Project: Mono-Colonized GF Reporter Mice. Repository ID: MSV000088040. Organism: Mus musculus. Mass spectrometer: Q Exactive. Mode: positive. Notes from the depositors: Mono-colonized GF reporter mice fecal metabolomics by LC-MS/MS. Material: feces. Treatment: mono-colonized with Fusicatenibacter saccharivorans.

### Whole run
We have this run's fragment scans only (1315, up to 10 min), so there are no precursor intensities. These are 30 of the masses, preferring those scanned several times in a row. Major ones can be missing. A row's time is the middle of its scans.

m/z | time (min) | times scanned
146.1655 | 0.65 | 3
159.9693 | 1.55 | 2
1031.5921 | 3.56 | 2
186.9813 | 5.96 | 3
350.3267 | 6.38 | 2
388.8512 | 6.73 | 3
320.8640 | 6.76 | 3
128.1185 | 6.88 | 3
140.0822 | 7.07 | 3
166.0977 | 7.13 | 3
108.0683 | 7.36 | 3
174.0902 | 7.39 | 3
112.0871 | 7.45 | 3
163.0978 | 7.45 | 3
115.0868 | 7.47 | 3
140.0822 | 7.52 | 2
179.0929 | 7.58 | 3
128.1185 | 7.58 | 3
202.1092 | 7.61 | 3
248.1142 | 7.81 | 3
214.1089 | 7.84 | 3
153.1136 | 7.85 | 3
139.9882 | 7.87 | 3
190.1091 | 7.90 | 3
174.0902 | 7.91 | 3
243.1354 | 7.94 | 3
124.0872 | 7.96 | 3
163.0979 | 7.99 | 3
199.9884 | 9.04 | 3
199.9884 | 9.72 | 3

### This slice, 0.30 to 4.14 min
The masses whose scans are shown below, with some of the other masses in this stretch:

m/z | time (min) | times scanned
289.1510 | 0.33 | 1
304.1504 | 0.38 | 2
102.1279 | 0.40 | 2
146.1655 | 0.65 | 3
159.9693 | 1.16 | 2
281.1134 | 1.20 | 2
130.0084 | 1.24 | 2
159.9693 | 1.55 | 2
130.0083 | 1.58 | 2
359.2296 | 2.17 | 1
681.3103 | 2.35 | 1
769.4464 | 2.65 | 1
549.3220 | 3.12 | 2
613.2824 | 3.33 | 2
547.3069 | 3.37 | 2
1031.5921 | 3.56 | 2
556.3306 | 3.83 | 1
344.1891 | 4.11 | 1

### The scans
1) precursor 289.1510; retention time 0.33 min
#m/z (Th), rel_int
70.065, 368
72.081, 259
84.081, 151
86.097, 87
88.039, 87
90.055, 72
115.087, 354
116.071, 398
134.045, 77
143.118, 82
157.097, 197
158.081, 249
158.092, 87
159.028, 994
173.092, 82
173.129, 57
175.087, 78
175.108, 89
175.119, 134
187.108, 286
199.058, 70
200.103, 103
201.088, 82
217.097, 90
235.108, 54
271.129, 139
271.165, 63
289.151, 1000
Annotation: Composition C11H21N4O5+; not identified further. This ion alone may not settle the call.
Peaks: m/z 70.065 C4H8N+; m/z 72.081 C4H10N+; m/z 84.081 C5H10N+; m/z 86.097 C5H12N+; m/z 88.039 C3H6NO2+; m/z 90.055 C3H8NO2+ (C8H13N3O3 lost); m/z 115.087 C5H11N2O+ (C6H10N2O4 lost); m/z 116.071 C5H10NO2+ (C6H11N3O3 lost); m/z 134.045 C4H8NO4+ (C7H13N3O lost); m/z 143.118 C7H15N2O+ (C4H6N2O4 lost); m/z 157.097 C7H13N2O2+ (C4H8N2O3 lost); m/z 158.081 C7H12NO3+ (C4H9N3O2 lost); m/z 158.092 C6H12N3O2+ (C5H9NO3 lost); m/z 159.028 C4H5N3O4+•; m/z 173.092 C7H13N2O3+ (C4H8N2O2 lost); m/z 173.129 C8H17N2O2+ (C3H4N2O3 lost); m/z 175.087 C10H11N2O+; m/z 175.108 C7H15N2O3+ (C4H6N2O2 lost); m/z 175.119 C6H15N4O2+ (C5H6O3 lost); m/z 187.108 C8H15N2O3+ (C3H6N2O2 lost); m/z 200.103 C8H14N3O3+ (C3H7NO2 lost); m/z 201.088 C8H13N2O4+ (C3H8N2O lost); m/z 289.151 C11H21N4O5+ precursor

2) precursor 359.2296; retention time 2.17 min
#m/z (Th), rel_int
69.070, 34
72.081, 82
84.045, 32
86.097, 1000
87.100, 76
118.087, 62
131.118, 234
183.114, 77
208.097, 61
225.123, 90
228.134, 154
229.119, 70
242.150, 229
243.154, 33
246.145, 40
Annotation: Likely formula C16H30N4O5 ([M+H]+, ion C16H31N4O5+).
Peaks: m/z 72.081 C4H10N+; m/z 86.097 C5H12N+; m/z 118.087 C5H12NO2+; m/z 131.118 C6H15N2O+; m/z 183.114 C9H15N2O2+ (C7H16N2O3 lost); m/z 225.123 C11H17N2O3+ (C5H14N2O2 lost); m/z 228.134 C10H18N3O3+ (C6H13NO2 lost); m/z 229.119 C10H17N2O4+ (C6H14N2O lost); m/z 242.150 C11H20N3O3+ (C5H11NO2 lost); m/z 246.145 C10H20N3O4+ (C6H11NO lost)
Candidates for C16H30N4O5 [M+H]+, with the chance of each: 0.19 Ile-Gln-Val, CCC(C)C(N)C(=O)NC(CCC(N)=O)C(=O)NC(C(=O)O)C(C)C; 0.11 Leu-Gln-Val, CC(C)CC(N)C(=O)NC(CCC(N)=O)C(=O)NC(C(=O)O)C(C)C; 0.70 not listed

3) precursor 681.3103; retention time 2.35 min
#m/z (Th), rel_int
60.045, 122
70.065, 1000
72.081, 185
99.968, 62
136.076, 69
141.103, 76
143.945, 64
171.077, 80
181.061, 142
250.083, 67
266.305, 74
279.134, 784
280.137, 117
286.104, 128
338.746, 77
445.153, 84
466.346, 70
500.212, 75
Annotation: Likely formula C30H44N6O12 ([M+H]+, ion C30H45N6O12+).
Peaks: m/z 60.045 C2H6NO+; m/z 70.065 C4H8N+; m/z 72.081 C4H10N+; m/z 136.076 C8H10NO+; m/z 141.103 C7H13N2O+; m/z 171.077 C7H11N2O3+; m/z 181.061 C8H9N2O3+; m/z 250.083 C11H12N3O4+; m/z 279.134 C14H19N2O4+; m/z 286.104 C11H16N3O6+; m/z 445.153 C12H25N6O12+
Candidates for C30H44N6O12 [M+H]+, with the chance of each: 0.19 CC(C)C(NC(=O)C(CO)NC(=O)C(CO)NC(=O)C(N)CCC(=O)O)C(=O)N1CCCC1C(=O)NC(Cc1ccc(O)cc1)C(=O)O (in silico); 0.81 not listed

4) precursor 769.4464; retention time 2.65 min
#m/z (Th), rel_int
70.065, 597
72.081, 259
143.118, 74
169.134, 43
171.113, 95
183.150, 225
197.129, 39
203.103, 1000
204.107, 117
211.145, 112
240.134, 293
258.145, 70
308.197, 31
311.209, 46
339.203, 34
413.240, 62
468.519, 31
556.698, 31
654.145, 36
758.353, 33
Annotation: Likely formula C35H60N8O11 ([M+H]+, ion C35H61N8O11+).
Peaks: m/z 70.065 C4H8N+; m/z 72.081 C4H10N+; m/z 143.118 C7H15N2O+; m/z 169.134 C9H17N2O+; m/z 171.113 C8H15N2O2+; m/z 183.150 C10H19N2O+; m/z 203.103 C8H15N2O4+; m/z 211.145 C11H19N2O2+; m/z 240.134 C11H18N3O3+; m/z 311.209 C15H27N4O3+

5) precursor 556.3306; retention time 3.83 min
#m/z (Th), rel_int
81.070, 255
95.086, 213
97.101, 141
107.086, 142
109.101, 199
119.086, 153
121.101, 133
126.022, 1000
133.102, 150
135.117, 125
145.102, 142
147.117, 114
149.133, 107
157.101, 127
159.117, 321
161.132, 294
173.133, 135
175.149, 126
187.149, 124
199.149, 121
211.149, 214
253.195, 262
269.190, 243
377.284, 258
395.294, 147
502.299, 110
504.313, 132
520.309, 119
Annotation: Level 3: related to the [M+H-H2O]+ ion of (((3a,7a,22S)-3,7,22-trihydroxy-24-oxocholan-24-yl)amino)ethanesulfonic acid, CC(CC(O)C(=O)NCCS(=O)(=O)O)C1CCC2C3C(O)CC4CC(O)CCC4(C)C3CCC12C, with +C3H6O (+58.0419 Da). (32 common, 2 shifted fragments) Ion formula C29H50NO7S+. The link is tentative.
Peaks: m/z 81.070 C6H9+; m/z 95.086 C7H11+; m/z 107.086 C8H11+; m/z 109.101 C8H13+; m/z 119.086 C9H11+; m/z 121.101 C9H13+; m/z 126.022 C2H8NO3S+; m/z 133.102 C10H13+; m/z 135.117 C10H15+; m/z 145.102 C11H13+; m/z 147.117 C11H15+; m/z 149.133 C11H17+; m/z 157.101 C12H13+; m/z 159.117 C12H15+; m/z 161.132 C12H17+; m/z 173.133 C13H17+; m/z 175.149 C13H19+; m/z 187.149 C14H19+; m/z 199.149 C15H19+; m/z 211.149 C16H19+; m/z 269.190 C19H25O+; m/z 395.294 C27H39O2+

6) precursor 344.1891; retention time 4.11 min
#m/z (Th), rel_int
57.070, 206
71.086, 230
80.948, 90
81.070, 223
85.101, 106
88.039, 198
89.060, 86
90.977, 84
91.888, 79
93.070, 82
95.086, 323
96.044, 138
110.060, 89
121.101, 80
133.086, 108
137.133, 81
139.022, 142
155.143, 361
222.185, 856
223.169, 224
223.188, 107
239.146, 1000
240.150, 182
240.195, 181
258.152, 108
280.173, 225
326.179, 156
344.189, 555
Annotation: Likely formula C17H29NO4S ([M+H]+, ion C17H30NO4S+). Class: Carboxylic acids and derivatives.
Peaks: m/z 57.070 C4H9+; m/z 71.086 C5H11+; m/z 81.070 C6H9+; m/z 85.101 C6H13+; m/z 88.039 C3H6NO2+; m/z 93.070 C7H9+; m/z 95.086 C7H11+; m/z 96.044 C5H6NO+; m/z 110.060 C6H8NO+; m/z 121.101 C9H13+; m/z 137.133 C10H17+; m/z 139.022 C7H7OS+; m/z 155.143 C10H19O+ (C7H11NO3S lost); m/z 222.185 C14H24NO+ (C3H6O3S lost); m/z 223.169 C14H23O2+ (C3H7NO2S lost); m/z 239.146 C14H23OS+ (C3H7NO3 lost); m/z 240.195 C14H26NO2+ (C3H4O2S lost); m/z 258.152 C13H24NO2S+ (C4H6O2 lost); m/z 280.173 C16H26NOS+ (CH2O2 + H2O lost); m/z 326.179 C17H28NO3S+ (H2O lost); m/z 344.189 C17H30NO4S+ precursor

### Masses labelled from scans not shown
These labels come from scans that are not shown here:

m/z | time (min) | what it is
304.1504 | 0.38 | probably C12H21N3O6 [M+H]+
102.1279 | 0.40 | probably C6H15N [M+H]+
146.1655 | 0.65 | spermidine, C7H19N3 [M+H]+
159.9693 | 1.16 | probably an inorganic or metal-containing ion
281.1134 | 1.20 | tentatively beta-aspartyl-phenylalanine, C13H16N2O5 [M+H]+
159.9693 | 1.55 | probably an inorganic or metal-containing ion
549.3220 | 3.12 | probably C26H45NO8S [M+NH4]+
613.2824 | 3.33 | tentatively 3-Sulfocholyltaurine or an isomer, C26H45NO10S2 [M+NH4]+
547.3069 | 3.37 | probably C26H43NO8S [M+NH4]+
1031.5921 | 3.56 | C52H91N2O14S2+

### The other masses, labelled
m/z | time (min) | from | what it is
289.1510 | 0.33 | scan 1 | probably C11H21N4O5+
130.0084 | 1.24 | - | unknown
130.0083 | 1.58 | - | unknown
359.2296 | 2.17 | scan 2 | probably C16H30N4O5 [M+H]+
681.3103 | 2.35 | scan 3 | probably C30H44N6O12 [M+H]+
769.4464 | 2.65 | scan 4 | probably C35H60N8O11 [M+H]+
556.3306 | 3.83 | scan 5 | C29H50NO7S+
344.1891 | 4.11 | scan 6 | probably C17H29NO4S [M+H]+